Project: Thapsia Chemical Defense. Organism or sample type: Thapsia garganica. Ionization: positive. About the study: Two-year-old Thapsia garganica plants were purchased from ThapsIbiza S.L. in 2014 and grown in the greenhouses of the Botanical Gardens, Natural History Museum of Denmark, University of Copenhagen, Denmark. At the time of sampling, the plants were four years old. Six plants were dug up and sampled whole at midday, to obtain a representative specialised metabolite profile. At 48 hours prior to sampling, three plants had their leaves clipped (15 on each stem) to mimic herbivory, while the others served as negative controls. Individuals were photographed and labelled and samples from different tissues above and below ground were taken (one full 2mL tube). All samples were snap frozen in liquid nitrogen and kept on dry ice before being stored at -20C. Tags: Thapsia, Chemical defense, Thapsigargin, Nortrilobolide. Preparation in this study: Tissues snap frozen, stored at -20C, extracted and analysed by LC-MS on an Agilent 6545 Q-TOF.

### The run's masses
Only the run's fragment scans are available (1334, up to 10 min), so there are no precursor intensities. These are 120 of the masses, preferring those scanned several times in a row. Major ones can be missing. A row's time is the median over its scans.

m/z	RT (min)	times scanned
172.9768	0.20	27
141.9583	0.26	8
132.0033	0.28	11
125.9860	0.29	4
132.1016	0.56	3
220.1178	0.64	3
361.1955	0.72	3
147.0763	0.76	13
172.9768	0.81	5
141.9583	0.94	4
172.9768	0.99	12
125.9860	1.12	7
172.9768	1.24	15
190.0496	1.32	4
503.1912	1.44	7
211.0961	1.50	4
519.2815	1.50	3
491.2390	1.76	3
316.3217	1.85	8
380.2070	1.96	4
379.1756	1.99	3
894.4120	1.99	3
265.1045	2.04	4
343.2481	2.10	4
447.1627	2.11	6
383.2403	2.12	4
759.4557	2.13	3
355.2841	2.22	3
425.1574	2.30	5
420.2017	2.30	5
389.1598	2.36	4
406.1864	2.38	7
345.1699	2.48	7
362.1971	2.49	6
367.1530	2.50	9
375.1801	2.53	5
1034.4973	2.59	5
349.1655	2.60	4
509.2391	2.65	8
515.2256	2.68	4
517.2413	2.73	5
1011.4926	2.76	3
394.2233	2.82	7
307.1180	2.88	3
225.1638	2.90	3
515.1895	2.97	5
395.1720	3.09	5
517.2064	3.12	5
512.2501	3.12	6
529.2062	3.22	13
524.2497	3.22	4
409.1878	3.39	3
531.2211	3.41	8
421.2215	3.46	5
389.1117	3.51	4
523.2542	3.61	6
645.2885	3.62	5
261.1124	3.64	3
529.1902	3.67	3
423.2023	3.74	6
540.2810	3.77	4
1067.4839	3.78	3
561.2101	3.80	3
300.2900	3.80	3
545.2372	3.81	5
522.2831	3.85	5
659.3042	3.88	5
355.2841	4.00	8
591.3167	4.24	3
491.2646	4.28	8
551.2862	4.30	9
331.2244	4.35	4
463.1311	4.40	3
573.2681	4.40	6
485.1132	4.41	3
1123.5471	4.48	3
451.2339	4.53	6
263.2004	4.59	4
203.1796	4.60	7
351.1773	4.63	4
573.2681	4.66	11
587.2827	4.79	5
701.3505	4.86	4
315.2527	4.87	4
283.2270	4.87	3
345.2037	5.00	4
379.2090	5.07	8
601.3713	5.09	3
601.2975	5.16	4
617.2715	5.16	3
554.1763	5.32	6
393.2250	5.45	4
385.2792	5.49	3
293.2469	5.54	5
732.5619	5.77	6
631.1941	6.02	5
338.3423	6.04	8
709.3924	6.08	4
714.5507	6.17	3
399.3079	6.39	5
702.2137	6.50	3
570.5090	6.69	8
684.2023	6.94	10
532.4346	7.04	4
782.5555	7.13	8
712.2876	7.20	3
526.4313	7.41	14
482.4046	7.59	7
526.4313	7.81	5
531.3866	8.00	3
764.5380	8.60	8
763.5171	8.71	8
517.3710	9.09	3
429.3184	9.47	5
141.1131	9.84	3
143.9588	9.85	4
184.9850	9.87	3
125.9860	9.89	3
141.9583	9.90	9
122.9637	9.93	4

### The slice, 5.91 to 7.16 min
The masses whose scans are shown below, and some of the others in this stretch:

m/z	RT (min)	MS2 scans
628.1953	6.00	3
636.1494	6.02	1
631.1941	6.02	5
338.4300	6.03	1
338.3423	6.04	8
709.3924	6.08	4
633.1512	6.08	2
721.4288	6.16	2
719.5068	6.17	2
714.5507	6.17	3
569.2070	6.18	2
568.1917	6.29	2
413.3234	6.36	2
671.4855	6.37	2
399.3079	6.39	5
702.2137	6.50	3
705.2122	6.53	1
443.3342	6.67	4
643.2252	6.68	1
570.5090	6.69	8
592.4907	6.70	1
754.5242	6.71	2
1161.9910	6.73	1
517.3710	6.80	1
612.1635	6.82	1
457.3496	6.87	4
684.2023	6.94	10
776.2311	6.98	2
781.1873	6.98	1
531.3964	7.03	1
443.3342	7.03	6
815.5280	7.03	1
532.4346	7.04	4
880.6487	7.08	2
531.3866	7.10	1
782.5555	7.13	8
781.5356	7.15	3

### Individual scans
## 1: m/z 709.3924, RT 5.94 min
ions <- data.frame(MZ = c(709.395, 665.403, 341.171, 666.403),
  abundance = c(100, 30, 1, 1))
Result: Formula candidates: C41H57O10+, score 0.10. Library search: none.

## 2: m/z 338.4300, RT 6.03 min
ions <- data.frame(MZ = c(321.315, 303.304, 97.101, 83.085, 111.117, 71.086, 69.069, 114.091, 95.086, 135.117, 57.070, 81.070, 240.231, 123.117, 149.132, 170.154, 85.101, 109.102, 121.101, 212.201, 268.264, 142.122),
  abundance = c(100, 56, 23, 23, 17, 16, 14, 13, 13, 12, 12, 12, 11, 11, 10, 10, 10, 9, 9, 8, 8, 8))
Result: Low-mass fragments fit 123.117 C9H15+, 121.101 C9H13+, 114.091 C6H12NO+, 111.117 C8H15+, 109.102 C8H13+, 97.101 C7H13+, 95.086 C7H11+, 85.101 C6H13+, 83.085 C6H11+, 81.070 C6H9+, 71.086 C5H11+, 69.069 C5H9+, 57.070 C4H9+. No confident formula. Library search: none.

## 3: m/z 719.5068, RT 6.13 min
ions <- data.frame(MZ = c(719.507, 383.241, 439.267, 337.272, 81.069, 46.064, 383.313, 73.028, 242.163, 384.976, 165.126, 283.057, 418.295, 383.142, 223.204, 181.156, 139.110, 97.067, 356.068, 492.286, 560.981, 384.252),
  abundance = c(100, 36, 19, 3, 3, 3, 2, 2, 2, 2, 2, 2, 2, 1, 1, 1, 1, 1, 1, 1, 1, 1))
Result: The ion is C40H72NaO9+. Another ion of the same compound would help confirm this. Confidence 0.98.
Peak assignments:
  73.028 C3H5O2+
  81.069 C6H9+
  165.126 C11H17O+
  719.507 C40H72NaO9+ precursor

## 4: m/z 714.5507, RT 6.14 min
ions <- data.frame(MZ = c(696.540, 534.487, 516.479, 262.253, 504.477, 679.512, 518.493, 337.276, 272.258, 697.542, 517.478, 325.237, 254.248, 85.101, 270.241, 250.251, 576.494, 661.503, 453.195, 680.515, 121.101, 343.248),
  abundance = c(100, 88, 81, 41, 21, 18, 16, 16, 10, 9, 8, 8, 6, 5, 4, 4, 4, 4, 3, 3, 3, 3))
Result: A weak lead: HexCer 34:2;O3, C40H75NO9, [M+H]+. Confidence 0.59.
Peak assignments:
  85.101 C6H13+
  254.248 C16H32NO+
  262.253 C18H32N+
  270.241 C16H32NO2+
  272.258 C16H34NO2+
  325.237 C19H33O4+
  337.276 C24H35N+•
  504.477 C33H62NO2+
  517.478 C31H65O5+ (loss of C9H11NO4)
  518.493 C34H64NO2+ (loss of C6H12O7)
  534.487 C34H64NO3+ (loss of C6H12O6)
  679.512 C40H71O8+ (loss of H2O + NH3)
  696.540 C40H74NO8+ (loss of H2O)

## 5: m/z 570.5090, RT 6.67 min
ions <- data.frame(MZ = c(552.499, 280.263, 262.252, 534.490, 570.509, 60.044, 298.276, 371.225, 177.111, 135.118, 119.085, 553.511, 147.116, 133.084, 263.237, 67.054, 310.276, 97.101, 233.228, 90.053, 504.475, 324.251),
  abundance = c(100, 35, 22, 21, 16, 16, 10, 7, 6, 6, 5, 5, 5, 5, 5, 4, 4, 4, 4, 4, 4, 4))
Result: A weak lead: Cer 34:1;O4, C34H67NO5, [M+H]+. Confidence 0.62.
Peak assignments:
  60.044 C2H6NO+
  119.085 C9H11+
  147.116 C11H15+
  262.252 C18H32N+
  263.237 C18H31O+
  280.263 C18H34NO+
  552.499 C34H66NO4+ (loss of H2O)
  570.509 C34H68NO5+ precursor

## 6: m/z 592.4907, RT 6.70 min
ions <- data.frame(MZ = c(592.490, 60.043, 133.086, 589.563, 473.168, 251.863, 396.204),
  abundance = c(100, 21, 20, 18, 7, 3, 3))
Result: Comes out with scan 5, and together they fit one molecule, C34H67NO5, as [M+H]+ there and [M+Na]+ here. The ion is then C34H67NNaO5+.

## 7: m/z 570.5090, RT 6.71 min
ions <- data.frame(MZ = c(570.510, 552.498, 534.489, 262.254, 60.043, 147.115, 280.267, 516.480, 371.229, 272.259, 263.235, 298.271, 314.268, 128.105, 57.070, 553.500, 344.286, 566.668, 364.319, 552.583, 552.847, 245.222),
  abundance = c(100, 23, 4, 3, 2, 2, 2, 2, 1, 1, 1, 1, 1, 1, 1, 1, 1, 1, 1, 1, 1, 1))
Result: A weak lead: Cer 34:1;O4, C34H67NO5, [M+H]+. A better scan would help confirm this. Confidence 0.54.
Peak assignments:
  57.070 C4H9+
  60.043 C2H6NO+
  263.235 C18H31O+
  272.259 C16H34NO2+
  314.268 C18H36NO3+
  552.498 C34H66NO4+ (loss of H2O)
  570.510 C34H68NO5+ precursor

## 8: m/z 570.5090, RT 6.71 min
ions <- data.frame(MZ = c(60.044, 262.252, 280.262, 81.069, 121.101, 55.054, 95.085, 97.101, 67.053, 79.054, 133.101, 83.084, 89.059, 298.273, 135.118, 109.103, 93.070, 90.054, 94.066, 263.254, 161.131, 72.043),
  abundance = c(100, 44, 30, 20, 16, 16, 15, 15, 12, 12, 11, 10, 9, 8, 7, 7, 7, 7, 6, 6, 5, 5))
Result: Probably Cer 34:1;O4, C34H67NO5, as [M+H]+. Confidence 0.74.
Peak assignments:
  55.054 C4H7+
  60.044 C2H6NO+
  67.053 C5H7+
  72.043 C3H6NO+
  79.054 C6H7+
  81.069 C6H9+
  83.084 C6H11+
  90.054 C3H8NO2+
  93.070 C7H9+
  94.066 C6H8N+
  95.085 C7H11+
  97.101 C7H13+
  121.101 C9H13+
  133.101 C10H13+
  161.131 C12H17+
  262.252 C18H32N+
  280.262 C18H34NO+
  298.273 C18H36NO2+

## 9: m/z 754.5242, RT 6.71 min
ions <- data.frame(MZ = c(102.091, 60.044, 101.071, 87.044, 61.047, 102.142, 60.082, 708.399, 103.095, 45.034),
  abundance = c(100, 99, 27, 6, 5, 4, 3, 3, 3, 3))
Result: Low-mass fragments fit 102.091 C5H12NO+, 101.071 C4H9N2O+, 87.044 C4H7O2+, 60.044 C2H6NO+. No confident formula. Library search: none.

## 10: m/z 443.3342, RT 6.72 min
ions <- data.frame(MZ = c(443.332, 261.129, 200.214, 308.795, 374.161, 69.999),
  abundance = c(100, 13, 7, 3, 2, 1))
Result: Best ion formula, uncertain: C23H48NaO6+. Confidence 0.63. Likely class: Organooxygen compounds.
Peak assignments:
  261.129 C10H22NaO6+ (loss of C13H26)
  443.332 C23H48NaO6+ precursor
Candidates for C23H48O6 [M+Na]+, with the chance of each:
  2-[2-[2-[2-(2-tridecoxyethoxy)ethoxy]ethoxy]ethoxy]ethanol, CCCCCCCCCCCCCOCCOCCOCCOCCOCCO, p=0.26
  something else, p=0.74

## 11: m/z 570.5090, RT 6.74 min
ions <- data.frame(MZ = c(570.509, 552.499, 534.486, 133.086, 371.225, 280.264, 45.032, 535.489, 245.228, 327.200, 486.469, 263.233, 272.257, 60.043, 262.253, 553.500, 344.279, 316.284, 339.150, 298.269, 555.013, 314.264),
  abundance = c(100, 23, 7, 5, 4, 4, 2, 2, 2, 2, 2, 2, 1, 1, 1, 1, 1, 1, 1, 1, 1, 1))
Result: A weak lead: Cer 34:1;O4, C34H67NO5, [M+H]+. A better scan would help confirm this. Confidence 0.54.
Peak assignments:
  45.032 C2H5O+
  262.253 C18H32N+
  272.257 C16H34NO2+
  316.284 C18H38NO3+
  344.279 C19H38NO4+
  534.486 C34H64NO3+ (loss of 2 H2O)
  552.499 C34H66NO4+ (loss of H2O)
  570.509 C34H68NO5+ precursor

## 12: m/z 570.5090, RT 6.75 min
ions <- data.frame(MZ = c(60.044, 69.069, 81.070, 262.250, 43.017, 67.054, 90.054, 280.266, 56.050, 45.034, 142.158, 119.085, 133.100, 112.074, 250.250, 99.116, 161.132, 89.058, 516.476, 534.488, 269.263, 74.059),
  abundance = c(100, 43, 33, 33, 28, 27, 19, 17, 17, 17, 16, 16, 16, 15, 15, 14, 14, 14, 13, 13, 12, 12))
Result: A weak lead: Cer 34:1;O4, C34H67NO5, [M+H]+. A better scan would help confirm this. Confidence 0.54.
Peak assignments:
  43.017 C2H3O+
  45.034 C2H5O+
  56.050 C3H6N+
  60.044 C2H6NO+
  67.054 C5H7+
  69.069 C5H9+
  74.059 C3H8NO+
  81.070 C6H9+
  90.054 C3H8NO2+
  99.116 C7H15+
  112.074 C6H10NO+
  119.085 C9H11+
  133.100 C10H13+
  142.158 C9H20N+
  161.132 C12H17+
  250.250 C17H32N+
  516.476 C34H62NO2+ (loss of 3 H2O)
  534.488 C34H64NO3+ (loss of 2 H2O)

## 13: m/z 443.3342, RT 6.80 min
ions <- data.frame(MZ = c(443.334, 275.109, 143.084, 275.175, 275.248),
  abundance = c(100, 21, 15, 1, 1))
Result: Best ion formula, uncertain: C23H48NaO6+. A better scan would help confirm this.

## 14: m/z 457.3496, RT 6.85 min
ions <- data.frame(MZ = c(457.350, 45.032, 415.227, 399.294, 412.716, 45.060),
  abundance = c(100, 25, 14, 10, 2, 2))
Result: Best ion formula, uncertain: C24H50NaO6+. A better scan would help confirm this. Confidence 0.79.
Peak assignments:
  45.032 C2H5O+
  457.350 C24H50NaO6+ precursor
Candidates for C24H50O6 [M+Na]+, with the chance of each:
  CCCCCCCCCCCCCCOCCOCCOCCOCCOCCO, p=0.16
  something else, p=0.84

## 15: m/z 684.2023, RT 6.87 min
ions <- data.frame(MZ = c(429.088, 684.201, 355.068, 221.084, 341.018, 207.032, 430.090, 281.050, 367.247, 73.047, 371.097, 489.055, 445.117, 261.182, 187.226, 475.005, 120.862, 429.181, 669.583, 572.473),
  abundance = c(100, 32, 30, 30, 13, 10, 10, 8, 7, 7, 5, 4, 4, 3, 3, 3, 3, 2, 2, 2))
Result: Reads as siloxane background ion. Confidence 0.95.

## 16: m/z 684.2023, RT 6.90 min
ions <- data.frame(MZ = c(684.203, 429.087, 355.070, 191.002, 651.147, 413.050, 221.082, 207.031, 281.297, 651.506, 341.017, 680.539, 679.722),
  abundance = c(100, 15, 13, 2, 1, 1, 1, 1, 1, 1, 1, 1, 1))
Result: Reads as siloxane background ion. A better scan would help confirm this. Confidence 0.93.

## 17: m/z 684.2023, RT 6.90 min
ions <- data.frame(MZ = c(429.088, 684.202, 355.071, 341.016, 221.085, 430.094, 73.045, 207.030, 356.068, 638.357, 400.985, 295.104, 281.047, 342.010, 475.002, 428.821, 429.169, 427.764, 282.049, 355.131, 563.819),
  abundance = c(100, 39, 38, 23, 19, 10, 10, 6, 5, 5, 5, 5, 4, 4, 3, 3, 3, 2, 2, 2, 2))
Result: Reads as siloxane background ion. Confidence 0.95.

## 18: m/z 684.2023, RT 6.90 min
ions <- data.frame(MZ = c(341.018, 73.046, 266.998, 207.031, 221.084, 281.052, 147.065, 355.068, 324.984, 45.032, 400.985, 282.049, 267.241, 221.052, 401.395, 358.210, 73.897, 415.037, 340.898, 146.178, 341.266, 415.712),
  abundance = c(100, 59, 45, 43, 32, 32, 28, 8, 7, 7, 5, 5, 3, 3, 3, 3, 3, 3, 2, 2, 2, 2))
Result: Reads as siloxane background ion. Confidence 0.95.

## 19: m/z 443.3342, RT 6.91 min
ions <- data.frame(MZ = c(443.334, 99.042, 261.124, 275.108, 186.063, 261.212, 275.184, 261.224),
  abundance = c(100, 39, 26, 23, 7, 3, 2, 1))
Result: Best ion formula, uncertain: C23H48NaO6+. A better scan would help confirm this.

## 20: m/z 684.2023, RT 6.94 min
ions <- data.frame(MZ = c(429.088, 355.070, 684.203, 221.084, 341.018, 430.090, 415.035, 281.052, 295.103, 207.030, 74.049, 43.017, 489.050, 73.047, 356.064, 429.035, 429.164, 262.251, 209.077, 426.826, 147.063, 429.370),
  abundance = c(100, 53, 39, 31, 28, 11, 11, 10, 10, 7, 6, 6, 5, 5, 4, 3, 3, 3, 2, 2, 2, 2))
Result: Reads as siloxane background ion. Confidence 0.95.

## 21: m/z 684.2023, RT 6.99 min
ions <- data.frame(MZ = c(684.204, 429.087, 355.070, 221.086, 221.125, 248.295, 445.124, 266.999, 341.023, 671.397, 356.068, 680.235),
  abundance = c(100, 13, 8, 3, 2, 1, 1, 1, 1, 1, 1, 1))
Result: Reads as siloxane background ion. A better scan would help confirm this. Confidence 0.93.

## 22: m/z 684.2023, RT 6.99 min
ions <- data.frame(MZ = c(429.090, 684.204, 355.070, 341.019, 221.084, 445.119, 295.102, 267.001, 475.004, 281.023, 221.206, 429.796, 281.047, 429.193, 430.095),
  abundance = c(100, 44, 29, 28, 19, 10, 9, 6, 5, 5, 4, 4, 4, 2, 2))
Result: Reads as siloxane background ion. Confidence 0.95.

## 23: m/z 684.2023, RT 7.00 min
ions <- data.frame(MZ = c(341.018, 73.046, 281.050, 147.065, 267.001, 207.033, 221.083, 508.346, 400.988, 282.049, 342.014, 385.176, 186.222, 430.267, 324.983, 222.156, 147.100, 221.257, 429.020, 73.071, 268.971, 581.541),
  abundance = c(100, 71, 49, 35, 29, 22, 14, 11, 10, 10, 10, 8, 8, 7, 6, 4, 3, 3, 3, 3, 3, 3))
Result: Reads as siloxane background ion. Confidence 0.95.

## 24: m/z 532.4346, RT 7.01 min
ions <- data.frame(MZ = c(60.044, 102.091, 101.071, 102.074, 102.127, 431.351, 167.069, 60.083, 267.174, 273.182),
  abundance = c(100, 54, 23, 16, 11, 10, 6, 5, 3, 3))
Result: Low-mass fragments fit 102.127 C6H16N+, 101.071 C4H9N2O+, 60.044 C2H6NO+. No confident formula. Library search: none.

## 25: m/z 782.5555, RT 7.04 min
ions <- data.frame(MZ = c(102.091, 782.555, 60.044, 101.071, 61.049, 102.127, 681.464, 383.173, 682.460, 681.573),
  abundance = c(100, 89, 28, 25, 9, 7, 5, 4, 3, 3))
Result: Low-mass fragments fit 102.127 C6H16N+, 101.071 C4H9N2O+, 60.044 C2H6NO+. No confident formula. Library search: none.

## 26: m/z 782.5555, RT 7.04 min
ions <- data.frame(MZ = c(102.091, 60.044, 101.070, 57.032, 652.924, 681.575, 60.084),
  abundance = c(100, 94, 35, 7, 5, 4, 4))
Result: Low-mass fragments fit 102.091 C5H12NO+, 101.070 C4H9N2O+, 60.044 C2H6NO+, 57.032 C3H5O+. No confident formula. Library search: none.

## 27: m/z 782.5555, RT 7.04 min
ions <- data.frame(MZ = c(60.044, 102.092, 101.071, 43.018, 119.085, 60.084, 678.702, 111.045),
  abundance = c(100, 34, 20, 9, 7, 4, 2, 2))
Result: Low-mass fragments fit 119.085 C9H11+, 101.071 C4H9N2O+, 60.044 C2H6NO+, 43.018 C2H3O+. No confident formula. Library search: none.

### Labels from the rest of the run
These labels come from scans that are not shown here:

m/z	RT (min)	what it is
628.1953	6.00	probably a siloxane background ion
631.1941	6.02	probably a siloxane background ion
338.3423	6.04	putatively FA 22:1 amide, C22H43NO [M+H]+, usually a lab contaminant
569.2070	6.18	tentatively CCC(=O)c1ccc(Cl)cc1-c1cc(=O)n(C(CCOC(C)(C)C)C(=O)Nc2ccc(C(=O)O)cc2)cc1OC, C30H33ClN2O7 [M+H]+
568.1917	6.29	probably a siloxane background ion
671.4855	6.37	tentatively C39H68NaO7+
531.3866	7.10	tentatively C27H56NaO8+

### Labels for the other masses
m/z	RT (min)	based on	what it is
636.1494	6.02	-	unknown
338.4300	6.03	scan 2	unknown
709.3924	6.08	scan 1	unknown
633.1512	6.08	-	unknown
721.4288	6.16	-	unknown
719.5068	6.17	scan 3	probably C40H72NaO9+
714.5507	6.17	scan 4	tentatively HexCer 34:2;O3, C40H75NO9 [M+H]+
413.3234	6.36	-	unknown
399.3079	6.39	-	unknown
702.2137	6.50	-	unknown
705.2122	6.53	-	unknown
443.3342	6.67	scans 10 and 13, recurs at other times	tentatively C23H48NaO6+ (perhaps background, or a peak's tail)
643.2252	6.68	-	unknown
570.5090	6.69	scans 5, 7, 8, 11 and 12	likely Cer 34:1;O4, C34H67NO5 [M+H]+
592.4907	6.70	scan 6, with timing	probably [M+Na]+ of the molecule that gives 570.5090 (likely Cer 34:1;O4)
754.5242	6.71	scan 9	unknown
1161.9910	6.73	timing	probably [2M+Na]+ of the molecule that gives 570.5090 (likely Cer 34:1;O4)
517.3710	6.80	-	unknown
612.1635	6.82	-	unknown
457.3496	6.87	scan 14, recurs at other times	tentatively C24H50NaO6+ (perhaps background, or a peak's tail)
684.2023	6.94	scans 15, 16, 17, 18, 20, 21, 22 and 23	probably a siloxane background ion
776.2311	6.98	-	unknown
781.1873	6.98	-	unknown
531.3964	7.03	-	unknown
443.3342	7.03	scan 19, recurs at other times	tentatively C23H48NaO6+ (perhaps background, or a peak's tail)
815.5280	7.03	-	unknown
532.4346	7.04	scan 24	unknown
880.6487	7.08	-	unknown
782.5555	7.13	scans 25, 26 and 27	unknown
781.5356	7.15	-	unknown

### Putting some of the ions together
- At 6.69 min, 3 masses probably come from one molecule, likely Cer 34:1;O4 (C34H67NO5): 570.5090 [M+H]+, 592.4907 [M+Na]+ and 1161.9910 [2M+Na]+.